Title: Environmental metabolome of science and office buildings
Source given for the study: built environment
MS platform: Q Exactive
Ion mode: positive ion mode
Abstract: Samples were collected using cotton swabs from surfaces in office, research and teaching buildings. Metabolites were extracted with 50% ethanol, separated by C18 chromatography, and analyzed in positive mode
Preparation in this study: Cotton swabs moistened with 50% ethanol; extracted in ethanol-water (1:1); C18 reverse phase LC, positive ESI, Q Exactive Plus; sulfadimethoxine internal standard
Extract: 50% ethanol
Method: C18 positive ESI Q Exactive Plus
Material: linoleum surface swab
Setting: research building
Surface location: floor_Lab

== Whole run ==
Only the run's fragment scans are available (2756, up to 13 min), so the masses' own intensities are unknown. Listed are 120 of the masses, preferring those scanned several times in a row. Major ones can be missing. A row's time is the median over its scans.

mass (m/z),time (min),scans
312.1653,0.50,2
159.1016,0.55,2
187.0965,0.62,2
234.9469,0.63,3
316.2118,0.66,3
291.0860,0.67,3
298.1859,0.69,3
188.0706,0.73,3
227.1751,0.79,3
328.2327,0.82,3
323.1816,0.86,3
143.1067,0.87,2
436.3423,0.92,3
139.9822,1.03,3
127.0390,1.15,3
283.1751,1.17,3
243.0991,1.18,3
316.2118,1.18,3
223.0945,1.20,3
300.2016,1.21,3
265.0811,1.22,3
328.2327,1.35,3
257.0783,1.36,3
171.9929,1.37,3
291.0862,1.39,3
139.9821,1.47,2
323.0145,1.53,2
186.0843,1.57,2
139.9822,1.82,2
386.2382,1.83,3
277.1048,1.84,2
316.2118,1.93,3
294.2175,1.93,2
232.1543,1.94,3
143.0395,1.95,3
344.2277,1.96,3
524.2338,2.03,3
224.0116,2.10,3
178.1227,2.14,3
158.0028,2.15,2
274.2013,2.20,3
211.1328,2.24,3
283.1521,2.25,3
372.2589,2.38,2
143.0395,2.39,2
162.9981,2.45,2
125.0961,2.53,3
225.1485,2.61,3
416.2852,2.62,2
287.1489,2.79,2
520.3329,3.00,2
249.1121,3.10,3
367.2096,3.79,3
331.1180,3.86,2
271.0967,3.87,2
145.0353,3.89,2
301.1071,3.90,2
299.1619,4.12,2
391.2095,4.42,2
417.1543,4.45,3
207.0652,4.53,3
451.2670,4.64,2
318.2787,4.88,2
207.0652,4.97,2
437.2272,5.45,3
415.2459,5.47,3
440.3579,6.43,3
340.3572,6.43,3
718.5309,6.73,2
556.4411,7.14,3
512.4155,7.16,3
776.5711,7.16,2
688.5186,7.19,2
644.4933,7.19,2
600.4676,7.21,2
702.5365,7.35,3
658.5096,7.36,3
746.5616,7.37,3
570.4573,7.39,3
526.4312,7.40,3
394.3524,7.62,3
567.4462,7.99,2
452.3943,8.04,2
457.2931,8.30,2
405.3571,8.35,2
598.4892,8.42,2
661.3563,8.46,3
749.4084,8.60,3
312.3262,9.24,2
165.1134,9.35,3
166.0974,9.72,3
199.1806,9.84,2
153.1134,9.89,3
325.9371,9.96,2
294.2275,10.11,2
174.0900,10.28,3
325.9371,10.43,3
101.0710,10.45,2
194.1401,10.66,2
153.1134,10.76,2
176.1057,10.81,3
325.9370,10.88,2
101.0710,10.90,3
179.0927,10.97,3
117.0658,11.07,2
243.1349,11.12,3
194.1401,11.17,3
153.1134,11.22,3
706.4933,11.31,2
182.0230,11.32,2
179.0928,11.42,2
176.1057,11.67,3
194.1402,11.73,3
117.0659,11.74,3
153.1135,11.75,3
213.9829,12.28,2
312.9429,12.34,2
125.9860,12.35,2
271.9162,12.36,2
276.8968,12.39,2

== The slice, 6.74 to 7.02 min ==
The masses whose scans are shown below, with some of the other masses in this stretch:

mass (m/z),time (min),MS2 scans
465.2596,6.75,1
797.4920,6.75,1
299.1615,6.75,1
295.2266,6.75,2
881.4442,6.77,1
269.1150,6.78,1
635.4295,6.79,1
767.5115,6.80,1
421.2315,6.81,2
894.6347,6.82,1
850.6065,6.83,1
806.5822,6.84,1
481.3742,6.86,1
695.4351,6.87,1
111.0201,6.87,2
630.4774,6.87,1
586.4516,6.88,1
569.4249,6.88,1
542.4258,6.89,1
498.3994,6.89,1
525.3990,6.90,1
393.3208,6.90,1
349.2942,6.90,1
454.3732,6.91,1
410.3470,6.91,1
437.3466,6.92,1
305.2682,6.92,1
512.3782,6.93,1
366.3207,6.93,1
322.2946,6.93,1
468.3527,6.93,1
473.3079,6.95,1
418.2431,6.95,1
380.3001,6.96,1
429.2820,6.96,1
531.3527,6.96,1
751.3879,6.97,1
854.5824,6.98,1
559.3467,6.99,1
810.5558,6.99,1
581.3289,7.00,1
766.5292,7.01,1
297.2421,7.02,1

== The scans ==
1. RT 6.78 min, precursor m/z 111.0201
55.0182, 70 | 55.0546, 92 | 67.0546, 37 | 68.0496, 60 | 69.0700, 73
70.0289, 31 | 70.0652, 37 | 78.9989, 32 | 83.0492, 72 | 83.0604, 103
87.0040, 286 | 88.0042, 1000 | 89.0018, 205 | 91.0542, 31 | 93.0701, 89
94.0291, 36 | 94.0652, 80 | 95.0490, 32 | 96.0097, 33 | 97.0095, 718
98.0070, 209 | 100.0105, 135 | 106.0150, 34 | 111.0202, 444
By mass alone: 55.0182 C3H3O+.

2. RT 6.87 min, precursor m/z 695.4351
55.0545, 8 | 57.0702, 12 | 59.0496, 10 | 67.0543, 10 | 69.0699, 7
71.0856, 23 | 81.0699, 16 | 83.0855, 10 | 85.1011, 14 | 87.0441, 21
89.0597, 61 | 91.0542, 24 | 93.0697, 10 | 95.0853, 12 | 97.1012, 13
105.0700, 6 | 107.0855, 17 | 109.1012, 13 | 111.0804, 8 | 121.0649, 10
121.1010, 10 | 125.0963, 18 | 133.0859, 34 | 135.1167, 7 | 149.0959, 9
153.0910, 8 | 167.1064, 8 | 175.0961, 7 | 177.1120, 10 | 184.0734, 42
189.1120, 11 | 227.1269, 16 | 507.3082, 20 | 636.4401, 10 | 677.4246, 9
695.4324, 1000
Neutral losses: H2O to 677.4246. Candidate ion formulas, none certain: C38H63O11+, score 0.86. If right, neutral C38H62O11, [M+H]+. Assuming C38H63O11+: assigned ions: 677.4246 C38H61O10+, 227.1269 C12H19O4+, 189.1120 C9H17O4+, 175.0961 C8H15O4+, 167.1064 C10H15O2+, 153.0910 C9H13O2+, 149.0959 C10H13O+, 135.1167 C10H15+, 125.0963 C8H13O+, 121.1010 C9H13+, 121.0649 C8H9O+, 111.0804 C7H11O+, 109.1012 C8H13+, 107.0855 C8H11+, 105.0700 C8H9+, 97.1012 C7H13+, 95.0853 C7H11+, 93.0697 C7H9+, 91.0542 C7H7+, 87.0441 C4H7O2+, 85.1011 C6H13+, 83.0855 C6H11+, 81.0699 C6H9+, 71.0856 C5H11+, 69.0699 C5H9+, 67.0543 C5H7+, 59.0496 C3H7O+, 57.0702 C4H9+, 55.0545 C4H7+.

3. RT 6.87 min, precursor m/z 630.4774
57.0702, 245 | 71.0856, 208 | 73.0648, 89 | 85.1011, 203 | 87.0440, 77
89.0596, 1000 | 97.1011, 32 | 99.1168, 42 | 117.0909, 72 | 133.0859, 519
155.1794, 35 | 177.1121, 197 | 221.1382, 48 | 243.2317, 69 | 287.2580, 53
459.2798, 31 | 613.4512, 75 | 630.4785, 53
Tentatively CCCCCCCCCCCOCCOCCOCCOCCOCCOCCOCCOCCOCCOCCO or a related isomer (C31H64O11, [M+NH4]+).
Peak formulas, by exact mass: 57.0702 C4H9+; 71.0856 C5H11+; 73.0648 C4H9O+; 85.1011 C6H13+; 87.0440 C4H7O2+; 89.0596 C4H9O2+; 99.1168 C7H15+; 117.0909 C6H13O2+; 133.0859 C6H13O3+; 177.1121 C8H17O4+; 221.1382 C10H21O5+; 243.2317 C15H31O2+; 287.2580 C17H35O3+; 613.4512 C31H65O11+; 630.4785 C31H68NO11+ precursor

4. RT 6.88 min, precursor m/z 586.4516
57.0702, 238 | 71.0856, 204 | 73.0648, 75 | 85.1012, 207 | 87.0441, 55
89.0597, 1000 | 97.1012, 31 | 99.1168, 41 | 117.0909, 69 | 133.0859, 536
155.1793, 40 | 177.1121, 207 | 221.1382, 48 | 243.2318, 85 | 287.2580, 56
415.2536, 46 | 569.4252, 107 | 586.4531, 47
Tentatively CCCCCCCCCCCOCCOCCOCCOCCOCCOCCOCCOCCOCCO or a related isomer (C29H60O10, [M+NH4]+).
Peak formulas, by exact mass: 57.0702 C4H9+; 71.0856 C5H11+; 73.0648 C4H9O+; 85.1012 C6H13+; 87.0441 C4H7O2+; 89.0597 C4H9O2+; 99.1168 C7H15+; 117.0909 C6H13O2+; 133.0859 C6H13O3+; 177.1121 C8H17O4+; 221.1382 C10H21O5+; 243.2318 C15H31O2+; 287.2580 C17H35O3+; 415.2536 C18H39O10+; 569.4252 C29H61O10+; 586.4531 C29H64NO10+ precursor

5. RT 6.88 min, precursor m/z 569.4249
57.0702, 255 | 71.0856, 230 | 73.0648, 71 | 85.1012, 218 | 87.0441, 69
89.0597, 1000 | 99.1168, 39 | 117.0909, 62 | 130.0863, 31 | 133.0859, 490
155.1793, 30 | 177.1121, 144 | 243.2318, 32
Appears at about the same time as scan 4, and the two masses fit one molecule, C29H60O10, as [M+NH4]+ there and [M+H]+ here. Tentatively CCCCCCCCCCCOCCOCCOCCOCCOCCOCCOCCOCCOCCO or a related isomer (C29H60O10, [M+H]+). Likely class: Organooxygen compounds.
Peak formulas, by exact mass: 57.0702 C4H9+; 71.0856 C5H11+; 73.0648 C4H9O+; 85.1012 C6H13+; 87.0441 C4H7O2+; 89.0597 C4H9O2+; 117.0909 C6H13O2+; 133.0859 C6H13O3+; 177.1121 C8H17O4+

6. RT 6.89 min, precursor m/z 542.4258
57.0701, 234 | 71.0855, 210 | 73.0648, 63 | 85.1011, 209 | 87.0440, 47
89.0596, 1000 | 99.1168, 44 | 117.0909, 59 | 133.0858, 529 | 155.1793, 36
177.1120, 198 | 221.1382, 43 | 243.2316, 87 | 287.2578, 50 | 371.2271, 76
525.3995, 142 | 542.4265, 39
Tentatively CCCCCCCCCCCOCCOCCOCCOCCOCCOCCOCCOCCO or a related isomer (C27H56O9, [M+NH4]+). Likely class: Organooxygen compounds.
Peak formulas, by exact mass: 57.0701 C4H9+; 71.0855 C5H11+; 73.0648 C4H9O+; 85.1011 C6H13+; 87.0440 C4H7O2+; 89.0596 C4H9O2+; 99.1168 C7H15+; 117.0909 C6H13O2+; 133.0858 C6H13O3+; 177.1120 C8H17O4+; 221.1382 C10H21O5+; 243.2316 C15H31O2+; 287.2578 C17H35O3+; 371.2271 C16H35O9+; 525.3995 C27H57O9+; 542.4265 C27H60NO9+ precursor

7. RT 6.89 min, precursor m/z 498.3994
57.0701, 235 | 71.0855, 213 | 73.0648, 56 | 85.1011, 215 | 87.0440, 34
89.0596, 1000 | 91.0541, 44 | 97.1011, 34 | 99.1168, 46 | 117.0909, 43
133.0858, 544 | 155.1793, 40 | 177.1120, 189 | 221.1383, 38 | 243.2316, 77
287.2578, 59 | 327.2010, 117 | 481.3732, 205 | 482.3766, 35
Tentatively CCCCCCCCCCCOCCOCCOCCOCCOCCOCCOCCO or a related isomer (C25H52O8, [M+NH4]+). Likely class: Organooxygen compounds.
Peak formulas, by exact mass: 57.0701 C4H9+; 71.0855 C5H11+; 73.0648 C4H9O+; 85.1011 C6H13+; 89.0596 C4H9O2+; 91.0541 C7H7+; 99.1168 C7H15+; 117.0909 C6H13O2+; 133.0858 C6H13O3+; 155.1793 C11H23+; 177.1120 C8H17O4+; 243.2316 C15H31O2+; 327.2010 C14H31O8+; 481.3732 C25H53O8+

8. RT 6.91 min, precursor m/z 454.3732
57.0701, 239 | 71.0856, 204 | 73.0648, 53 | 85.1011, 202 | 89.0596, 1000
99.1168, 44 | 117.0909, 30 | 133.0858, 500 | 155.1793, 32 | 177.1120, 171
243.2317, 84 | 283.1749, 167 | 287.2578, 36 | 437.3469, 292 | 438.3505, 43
Tentatively CCCCCCCCCCCOCCOCCOCCOCCOCCOCCO or a related isomer (C23H48O7, [M+NH4]+). Likely class: Organooxygen compounds.
Peak formulas, by exact mass: 57.0701 C4H9+; 71.0856 C5H11+; 73.0648 C4H9O+; 85.1011 C6H13+; 89.0596 C4H9O2+; 99.1168 C7H15+; 133.0858 C6H13O3+; 177.1120 C8H17O4+; 243.2317 C15H31O2+; 283.1749 C12H27O7+; 437.3469 C23H49O7+

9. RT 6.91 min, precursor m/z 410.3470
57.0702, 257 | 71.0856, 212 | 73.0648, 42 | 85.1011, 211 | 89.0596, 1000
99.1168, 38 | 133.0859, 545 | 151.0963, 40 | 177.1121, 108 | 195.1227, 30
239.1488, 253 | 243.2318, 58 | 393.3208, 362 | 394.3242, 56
Tentatively 2-[2-[2-[2-(2-undecoxyethoxy)ethoxy]ethoxy]ethoxy]ethanol, CCCCCCCCCCCOCCOCCOCCOCCOCCO or a related isomer (C21H44O6, [M+NH4]+). Likely class: Organooxygen compounds.
Peak formulas, by exact mass: 57.0702 C4H9+; 71.0856 C5H11+; 73.0648 C4H9O+; 85.1011 C6H13+; 239.1488 C10H23O6+; 393.3208 C21H45O6+

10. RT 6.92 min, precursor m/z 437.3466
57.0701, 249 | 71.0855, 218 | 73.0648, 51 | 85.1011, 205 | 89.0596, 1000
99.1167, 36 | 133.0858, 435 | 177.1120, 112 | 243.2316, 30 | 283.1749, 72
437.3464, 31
Elutes with scan 8, and together they fit one molecule, C23H48O7, as [M+NH4]+ there and [M+H]+ here. Tentatively CCCCCCCCCCCOCCOCCOCCOCCOCCOCCO or a related isomer (C23H48O7, [M+H]+). Likely class: Organooxygen compounds.
Peak formulas, by exact mass: 57.0701 C4H9+; 71.0855 C5H11+; 73.0648 C4H9O+; 85.1011 C6H13+; 89.0596 C4H9O2+; 133.0858 C6H13O3+; 177.1120 C8H17O4+; 283.1749 C12H27O7+; 437.3464 C23H49O7+ precursor

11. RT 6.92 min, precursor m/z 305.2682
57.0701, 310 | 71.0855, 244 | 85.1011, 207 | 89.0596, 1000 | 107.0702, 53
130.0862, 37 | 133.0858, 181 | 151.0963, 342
[M+H]+ of C17H36O4; probably 2-[2-(2-undecoxyethoxy)ethoxy]ethanol, CCCCCCCCCCCOCCOCCOCCO or a near isomer. Likely class: Organooxygen compounds.
Peak formulas, by exact mass: 57.0701 C4H9+; 71.0855 C5H11+; 85.1011 C6H13+; 107.0702 C4H11O3+; 151.0963 C6H15O4+

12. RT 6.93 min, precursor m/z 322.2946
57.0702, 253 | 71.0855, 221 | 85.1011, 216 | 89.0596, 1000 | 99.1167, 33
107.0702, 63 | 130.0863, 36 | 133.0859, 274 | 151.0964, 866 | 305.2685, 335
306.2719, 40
Comes out with scan 11, and together they fit one molecule, C17H36O4, as [M+H]+ there and [M+NH4]+ here. [M+NH4]+ of C17H36O4; probably 2-[2-(2-undecoxyethoxy)ethoxy]ethanol, CCCCCCCCCCCOCCOCCOCCO or a near isomer.
Peak formulas, by exact mass: 57.0702 C4H9+; 71.0855 C5H11+; 85.1011 C6H13+; 107.0702 C4H11O3+; 151.0964 C6H15O4+; 305.2685 C17H37O4+

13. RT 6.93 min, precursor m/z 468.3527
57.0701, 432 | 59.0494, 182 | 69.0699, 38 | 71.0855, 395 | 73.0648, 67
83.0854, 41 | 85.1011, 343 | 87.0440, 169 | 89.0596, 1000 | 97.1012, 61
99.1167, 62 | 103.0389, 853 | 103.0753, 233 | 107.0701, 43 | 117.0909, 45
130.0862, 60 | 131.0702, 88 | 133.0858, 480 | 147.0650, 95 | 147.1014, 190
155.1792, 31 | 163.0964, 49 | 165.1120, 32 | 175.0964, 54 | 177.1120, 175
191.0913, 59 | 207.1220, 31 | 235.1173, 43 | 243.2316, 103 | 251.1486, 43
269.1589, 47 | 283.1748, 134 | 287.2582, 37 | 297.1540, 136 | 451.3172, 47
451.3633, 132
Tentatively CCCCCCCCCCCOCCOCCOCCOCCOCCOCC(=O)O or a related isomer (C23H46O8, [M+NH4]+).
Peak formulas, by exact mass: 57.0701 C4H9+; 59.0494 C3H7O+; 71.0855 C5H11+; 73.0648 C4H9O+; 83.0854 C6H11+; 85.1011 C6H13+; 87.0440 C4H7O2+; 89.0596 C4H9O2+; 97.1012 C7H13+; 99.1167 C7H15+; 103.0389 C4H7O3+; 103.0753 C5H11O2+; 107.0701 C4H11O3+; 117.0909 C6H13O2+; 131.0702 C6H11O3+; 133.0858 C6H13O3+; 147.0650 C6H11O4+; 147.1014 C7H15O3+; 163.0964 C7H15O4+; 175.0964 C8H15O4+; 177.1120 C8H17O4+; 191.0913 C8H15O5+; 235.1173 C10H19O6+; 243.2316 C15H31O2+; 251.1486 C11H23O6+; 269.1589 C11H25O7+; 283.1748 C12H27O7+; 297.1540 C12H25O8+

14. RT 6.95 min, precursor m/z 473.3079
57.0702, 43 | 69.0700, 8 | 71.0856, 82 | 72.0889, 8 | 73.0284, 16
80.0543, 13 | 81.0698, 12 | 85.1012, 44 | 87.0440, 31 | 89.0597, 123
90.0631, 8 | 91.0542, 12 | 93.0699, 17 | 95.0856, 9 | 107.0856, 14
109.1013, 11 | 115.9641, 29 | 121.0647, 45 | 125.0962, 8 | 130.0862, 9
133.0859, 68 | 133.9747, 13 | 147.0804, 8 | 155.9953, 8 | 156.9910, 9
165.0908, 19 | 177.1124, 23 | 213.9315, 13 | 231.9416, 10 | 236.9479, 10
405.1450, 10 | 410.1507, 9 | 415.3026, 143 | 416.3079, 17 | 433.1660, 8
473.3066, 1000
Comes out with scan 13, and the two masses fit one molecule, C23H46O8, as [M+NH4]+ there and [M+Na]+ here. Tentatively CCCCCCCCCCCOCCOCCOCCOCCOCCOCC(=O)O or a related isomer (C23H46O8, [M+Na]+). Another ion of the same compound would help confirm this.
Peak formulas, by exact mass: 57.0702 C4H9+; 69.0700 C5H9+; 71.0856 C5H11+; 73.0284 C3H5O2+; 81.0698 C6H9+; 85.1012 C6H13+; 87.0440 C4H7O2+; 89.0597 C4H9O2+; 91.0542 C7H7+; 93.0699 C7H9+; 95.0856 C7H11+; 107.0856 C8H11+; 109.1013 C8H13+; 121.0647 C8H9O+; 125.0962 C8H13O+; 133.0859 C6H13O3+; 147.0804 C10H11O+; 165.0908 C10H13O2+; 177.1124 C8H17O4+; 415.3026 C21H44NaO6+; 473.3066 C23H46NaO8+ precursor

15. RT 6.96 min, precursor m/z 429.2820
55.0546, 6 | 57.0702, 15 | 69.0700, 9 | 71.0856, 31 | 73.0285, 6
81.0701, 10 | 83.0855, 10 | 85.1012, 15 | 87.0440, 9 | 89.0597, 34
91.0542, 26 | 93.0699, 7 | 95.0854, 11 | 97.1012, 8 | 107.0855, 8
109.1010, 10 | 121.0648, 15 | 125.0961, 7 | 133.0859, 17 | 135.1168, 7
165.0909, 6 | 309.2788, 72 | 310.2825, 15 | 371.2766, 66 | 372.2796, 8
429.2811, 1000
Ion C21H42NaO7+, likely [M+Na]+ of C21H42O7; structure open. Another ion of the same compound would help confirm this.
Peak formulas, by exact mass: 55.0546 C4H7+; 57.0702 C4H9+; 69.0700 C5H9+; 71.0856 C5H11+; 73.0285 C3H5O2+; 81.0701 C6H9+; 83.0855 C6H11+; 85.1012 C6H13+; 87.0440 C4H7O2+; 89.0597 C4H9O2+; 91.0542 C7H7+; 93.0699 C7H9+; 95.0854 C7H11+; 97.1012 C7H13+; 107.0855 C8H11+; 109.1010 C8H13+; 121.0648 C8H9O+; 125.0961 C8H13O+; 133.0859 C6H13O3+; 135.1168 C10H15+; 165.0909 C10H13O2+; 309.2788 C20H37O2+; 371.2766 C19H40NaO5+; 429.2811 C21H42NaO7+ precursor

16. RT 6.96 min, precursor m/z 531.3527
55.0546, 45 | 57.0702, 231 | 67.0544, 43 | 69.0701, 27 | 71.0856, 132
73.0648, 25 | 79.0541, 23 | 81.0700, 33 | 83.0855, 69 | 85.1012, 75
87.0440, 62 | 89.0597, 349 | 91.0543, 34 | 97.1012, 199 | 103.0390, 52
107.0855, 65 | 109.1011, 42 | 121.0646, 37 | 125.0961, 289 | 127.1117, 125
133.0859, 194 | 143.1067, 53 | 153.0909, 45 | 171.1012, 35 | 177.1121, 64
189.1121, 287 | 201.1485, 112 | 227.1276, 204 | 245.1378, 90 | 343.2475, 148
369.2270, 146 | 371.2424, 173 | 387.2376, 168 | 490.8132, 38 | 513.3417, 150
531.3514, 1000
Ion formula probably C28H51O9+.
Peak formulas, by exact mass: 55.0546 C4H7+; 57.0702 C4H9+; 67.0544 C5H7+; 69.0701 C5H9+; 71.0856 C5H11+; 73.0648 C4H9O+; 79.0541 C6H7+; 81.0700 C6H9+; 83.0855 C6H11+; 85.1012 C6H13+; 87.0440 C4H7O2+; 89.0597 C4H9O2+; 91.0543 C7H7+; 97.1012 C7H13+; 103.0390 C4H7O3+; 107.0855 C8H11+; 109.1011 C8H13+; 121.0646 C8H9O+; 125.0961 C8H13O+; 127.1117 C8H15O+; 133.0859 C6H13O3+; 143.1067 C8H15O2+; 153.0909 C9H13O2+; 171.1012 C9H15O3+; 177.1121 C8H17O4+; 189.1121 C9H17O4+; 201.1485 C11H21O3+; 227.1276 C12H19O4+; 245.1378 C12H21O5+; 343.2475 C19H35O5+; 369.2270 C20H33O6+; 371.2424 C20H35O6+; 387.2376 C20H35O7+; 513.3417 C28H49O8+; 531.3514 C28H51O9+ precursor

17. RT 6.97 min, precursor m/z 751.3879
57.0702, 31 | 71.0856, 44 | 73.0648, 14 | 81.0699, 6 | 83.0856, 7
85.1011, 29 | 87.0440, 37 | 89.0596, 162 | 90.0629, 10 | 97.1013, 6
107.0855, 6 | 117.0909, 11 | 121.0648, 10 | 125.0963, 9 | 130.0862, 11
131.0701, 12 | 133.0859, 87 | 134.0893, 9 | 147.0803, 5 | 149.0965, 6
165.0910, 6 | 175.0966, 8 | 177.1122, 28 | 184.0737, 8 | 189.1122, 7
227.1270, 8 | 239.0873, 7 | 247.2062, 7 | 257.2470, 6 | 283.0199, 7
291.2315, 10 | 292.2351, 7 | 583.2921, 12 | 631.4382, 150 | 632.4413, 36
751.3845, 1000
By mass alone: 133.0859 C6H13O3+, 131.0701 C6H11O3+, 130.0862 C6H12NO2+, 125.0963 C8H13O+, 121.0648 C8H9O+, 117.0909 C6H13O2+, 89.0596 C4H9O2+, 87.0440 C4H7O2+, 85.1011 C6H13+, 73.0648 C4H9O+, 71.0856 C5H11+, 57.0702 C4H9+. Possible markers: 133.0859 (polyethylene glycol unit), 89.0596 (polyethylene glycol unit).

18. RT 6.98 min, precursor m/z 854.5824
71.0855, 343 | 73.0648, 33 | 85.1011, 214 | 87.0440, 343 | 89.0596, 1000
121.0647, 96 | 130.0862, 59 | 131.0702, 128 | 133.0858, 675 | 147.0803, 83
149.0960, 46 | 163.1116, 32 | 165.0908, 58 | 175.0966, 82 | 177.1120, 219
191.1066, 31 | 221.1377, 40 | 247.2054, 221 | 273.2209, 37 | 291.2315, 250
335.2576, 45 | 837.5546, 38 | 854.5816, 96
Tentatively CCCCCCCCCc1ccc(OCCOCCOCCOCCOCCOCCOCCOCCOCCOCCOCCOCCOCCOCCO)cc1 or a related isomer (C43H80O15, [M+NH4]+). Likely class: Phenol ethers.
Ranked candidates for C43H80O15 [M+NH4]+: CCCCCCCCCc1ccc(OCCOCCOCCOCCOCCOCCOCCOCCOCCOCCOCCOCCOCCOCCO)cc1, p=0.33; CCC(C)CCC(CC)c1ccc(OCCOCCOCCOCCOCCOCCOCCOCCOCCOCCOCCOCCOCCOCCO)cc1, p=0.06; CCCCCCC(C)(C)c1ccc(OCCOCCOCCOCCOCCOCCOCCOCCOCCOCCOCCOCCOCCOCCO)cc1, p=0.04; none of these, p=0.57
Peak formulas, by exact mass: 71.0855 C5H11+; 85.1011 C6H13+; 87.0440 C4H7O2+; 89.0596 C4H9O2+; 121.0647 C8H9O+; 131.0702 C6H11O3+; 133.0858 C6H13O3+; 147.0803 C10H11O+; 149.0960 C10H13O+; 165.0908 C10H13O2+; 175.0966 C8H15O4+; 177.1120 C8H17O4+; 221.1377 C10H21O5+; 247.2054 C17H27O+; 291.2315 C19H31O2+; 335.2576 C21H35O3+; 854.5816 C43H84NO15+ precursor

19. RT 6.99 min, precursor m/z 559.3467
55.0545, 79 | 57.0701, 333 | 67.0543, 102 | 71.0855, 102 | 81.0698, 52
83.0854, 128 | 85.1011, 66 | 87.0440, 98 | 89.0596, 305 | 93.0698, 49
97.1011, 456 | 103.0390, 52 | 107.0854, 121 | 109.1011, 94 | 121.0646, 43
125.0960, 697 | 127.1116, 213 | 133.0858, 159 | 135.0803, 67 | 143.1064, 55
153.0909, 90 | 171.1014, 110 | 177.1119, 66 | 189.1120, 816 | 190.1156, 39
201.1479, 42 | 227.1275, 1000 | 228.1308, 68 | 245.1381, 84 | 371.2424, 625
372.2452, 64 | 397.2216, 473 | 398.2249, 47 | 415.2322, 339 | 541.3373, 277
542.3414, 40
Ion formula probably C29H51O10+.
Peak formulas, by exact mass: 55.0545 C4H7+; 57.0701 C4H9+; 67.0543 C5H7+; 71.0855 C5H11+; 81.0698 C6H9+; 83.0854 C6H11+; 85.1011 C6H13+; 87.0440 C4H7O2+; 89.0596 C4H9O2+; 93.0698 C7H9+; 97.1011 C7H13+; 103.0390 C4H7O3+; 107.0854 C8H11+; 109.1011 C8H13+; 121.0646 C8H9O+; 125.0960 C8H13O+; 127.1116 C8H15O+; 133.0858 C6H13O3+; 135.0803 C9H11O+; 143.1064 C8H15O2+; 153.0909 C9H13O2+; 171.1014 C9H15O3+; 177.1119 C8H17O4+; 189.1120 C9H17O4+; 201.1479 C11H21O3+; 227.1275 C12H19O4+; 245.1381 C12H21O5+; 371.2424 C20H35O6+; 397.2216 C21H33O7+; 415.2322 C21H35O8+; 541.3373 C29H49O9+

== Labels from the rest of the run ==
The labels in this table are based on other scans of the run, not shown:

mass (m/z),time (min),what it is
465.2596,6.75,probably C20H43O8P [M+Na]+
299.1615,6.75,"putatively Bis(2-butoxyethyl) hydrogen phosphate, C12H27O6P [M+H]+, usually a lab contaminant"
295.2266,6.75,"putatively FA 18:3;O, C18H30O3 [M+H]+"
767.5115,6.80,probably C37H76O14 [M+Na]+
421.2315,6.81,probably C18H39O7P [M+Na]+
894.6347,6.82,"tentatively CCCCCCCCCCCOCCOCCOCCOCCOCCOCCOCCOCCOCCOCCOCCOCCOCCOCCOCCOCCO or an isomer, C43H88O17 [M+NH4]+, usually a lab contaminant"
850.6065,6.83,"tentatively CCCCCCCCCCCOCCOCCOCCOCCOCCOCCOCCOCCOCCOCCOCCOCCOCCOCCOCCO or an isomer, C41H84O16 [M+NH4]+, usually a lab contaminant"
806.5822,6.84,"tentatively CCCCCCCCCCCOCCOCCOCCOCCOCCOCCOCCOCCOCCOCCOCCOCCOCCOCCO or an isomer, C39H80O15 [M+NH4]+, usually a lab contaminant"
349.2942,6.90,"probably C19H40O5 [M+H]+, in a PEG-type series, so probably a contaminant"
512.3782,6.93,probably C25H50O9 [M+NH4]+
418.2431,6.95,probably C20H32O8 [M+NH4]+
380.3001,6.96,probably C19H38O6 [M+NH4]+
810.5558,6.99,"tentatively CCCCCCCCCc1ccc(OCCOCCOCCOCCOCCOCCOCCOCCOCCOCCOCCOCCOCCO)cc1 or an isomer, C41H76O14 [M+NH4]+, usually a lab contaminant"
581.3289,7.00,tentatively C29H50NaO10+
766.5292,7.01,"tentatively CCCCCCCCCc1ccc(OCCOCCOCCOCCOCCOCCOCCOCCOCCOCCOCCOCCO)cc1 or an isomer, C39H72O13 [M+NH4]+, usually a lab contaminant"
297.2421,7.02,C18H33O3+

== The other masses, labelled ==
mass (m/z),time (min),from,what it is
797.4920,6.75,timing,probably [2M+H]+ of the molecule that gives 421.2315 (C18H39O7P)
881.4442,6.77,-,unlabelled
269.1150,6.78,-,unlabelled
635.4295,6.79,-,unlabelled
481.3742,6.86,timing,"probably [M+H]+ of the molecule that gives 498.3994 (tentatively CCCCCCCCCCCOCCOCCOCCOCCOCCOCCOCCO or an isomer), usually a lab contaminant"
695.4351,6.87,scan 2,unlabelled
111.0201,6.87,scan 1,unlabelled
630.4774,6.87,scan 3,"tentatively CCCCCCCCCCCOCCOCCOCCOCCOCCOCCOCCOCCOCCOCCO or an isomer, C31H64O11 [M+NH4]+, usually a lab contaminant"
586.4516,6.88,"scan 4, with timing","probably [M+NH4]+ of the molecule that gives 569.4249 (tentatively CCCCCCCCCCCOCCOCCOCCOCCOCCOCCOCCOCCOCCO or an isomer), usually a lab contaminant"
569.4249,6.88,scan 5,"tentatively CCCCCCCCCCCOCCOCCOCCOCCOCCOCCOCCOCCOCCO or an isomer, C29H60O10 [M+H]+, usually a lab contaminant"
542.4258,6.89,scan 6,"tentatively CCCCCCCCCCCOCCOCCOCCOCCOCCOCCOCCOCCO or an isomer, C27H56O9 [M+NH4]+, usually a lab contaminant"
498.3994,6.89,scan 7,"tentatively CCCCCCCCCCCOCCOCCOCCOCCOCCOCCOCCO or an isomer, C25H52O8 [M+NH4]+, usually a lab contaminant"
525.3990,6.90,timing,"probably [M+H]+ of the molecule that gives 542.4258 (tentatively CCCCCCCCCCCOCCOCCOCCOCCOCCOCCOCCOCCO or an isomer), usually a lab contaminant"
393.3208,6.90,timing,"probably [M+H]+ of the molecule that gives 410.3470 (C21H44O6), usually a lab contaminant"
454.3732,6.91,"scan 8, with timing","probably [M+NH4]+ of the molecule that gives 437.3466 (tentatively CCCCCCCCCCCOCCOCCOCCOCCOCCOCCO or an isomer), usually a lab contaminant"
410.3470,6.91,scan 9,"tentatively 2-[2-[2-[2-(2-undecoxyethoxy)ethoxy]ethoxy]ethoxy]ethanol or an isomer, C21H44O6 [M+NH4]+, usually a lab contaminant"
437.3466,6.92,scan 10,"tentatively CCCCCCCCCCCOCCOCCOCCOCCOCCOCCO or an isomer, C23H48O7 [M+H]+, usually a lab contaminant"
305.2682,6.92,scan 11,"likely 2-[2-(2-undecoxyethoxy)ethoxy]ethanol or an isomer, C17H36O4 [M+H]+, usually a lab contaminant"
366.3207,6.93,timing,"probably [M+NH4]+ of the molecule that gives 349.2942 (C19H40O5), in a PEG-type series, so probably a contaminant"
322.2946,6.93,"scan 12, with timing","probably [M+NH4]+ of the molecule that gives 305.2682 (likely 2-[2-(2-undecoxyethoxy)ethoxy]ethanol or an isomer), usually a lab contaminant"
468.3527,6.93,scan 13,"tentatively CCCCCCCCCCCOCCOCCOCCOCCOCCOCC(=O)O or an isomer, C23H46O8 [M+NH4]+, usually a lab contaminant"
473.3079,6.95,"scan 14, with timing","probably [M+Na]+ of the molecule that gives 468.3527 (tentatively CCCCCCCCCCCOCCOCCOCCOCCOCCOCC(=O)O or an isomer), usually a lab contaminant"
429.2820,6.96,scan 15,probably C21H42O7 [M+Na]+
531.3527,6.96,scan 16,tentatively C28H51O9+
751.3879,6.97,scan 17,unlabelled
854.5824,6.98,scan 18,"tentatively CCCCCCCCCc1ccc(OCCOCCOCCOCCOCCOCCOCCOCCOCCOCCOCCOCCOCCOCCO)cc1 or an isomer, C43H80O15 [M+NH4]+, usually a lab contaminant"
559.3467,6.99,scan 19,tentatively C29H51O10+

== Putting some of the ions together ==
- At 6.81 min, 2 masses probably come from one molecule, C18H39O7P: 421.2315 [M+Na]+ and 797.4920 [2M+H]+.
- At 6.88 min, 2 masses probably come from one molecule, tentatively CCCCCCCCCCCOCCOCCOCCOCCOCCOCCOCCOCCOCCO or an isomer (C29H60O10), usually a lab contaminant: 569.4249 [M+H]+ and 586.4516 [M+NH4]+.
- At 6.89 min, 2 masses probably come from one molecule, tentatively CCCCCCCCCCCOCCOCCOCCOCCOCCOCCOCCOCCO or an isomer (C27H56O9), usually a lab contaminant: 542.4258 [M+NH4]+ and 525.3990 [M+H]+.
- At 6.89 min, 2 masses probably come from one molecule, tentatively CCCCCCCCCCCOCCOCCOCCOCCOCCOCCOCCO or an isomer (C25H52O8), usually a lab contaminant: 498.3994 [M+NH4]+ and 481.3742 [M+H]+.
- At 6.90 min, 2 masses probably come from one molecule, C19H40O5, in a PEG-type series, so probably a contaminant: 349.2942 [M+H]+ and 366.3207 [M+NH4]+.
- At 6.91 min, 2 masses probably come from one molecule, tentatively 2-[2-[2-[2-(2-undecoxyethoxy)ethoxy]ethoxy]ethoxy]ethanol or an isomer (C21H44O6), usually a lab contaminant: 410.3470 [M+NH4]+ and 393.3208 [M+H]+.
- At 6.92 min, 2 masses probably come from one molecule, tentatively CCCCCCCCCCCOCCOCCOCCOCCOCCOCCO or an isomer (C23H48O7), usually a lab contaminant: 437.3466 [M+H]+ and 454.3732 [M+NH4]+.
- At 6.92 min, 2 masses probably come from one molecule, likely 2-[2-(2-undecoxyethoxy)ethoxy]ethanol or an isomer (C17H36O4), usually a lab contaminant: 305.2682 [M+H]+ and 322.2946 [M+NH4]+.
- At 6.93 min, 2 masses probably come from one molecule, tentatively CCCCCCCCCCCOCCOCCOCCOCCOCCOCC(=O)O or an isomer (C23H46O8), usually a lab contaminant: 468.3527 [M+NH4]+ and 473.3079 [M+Na]+.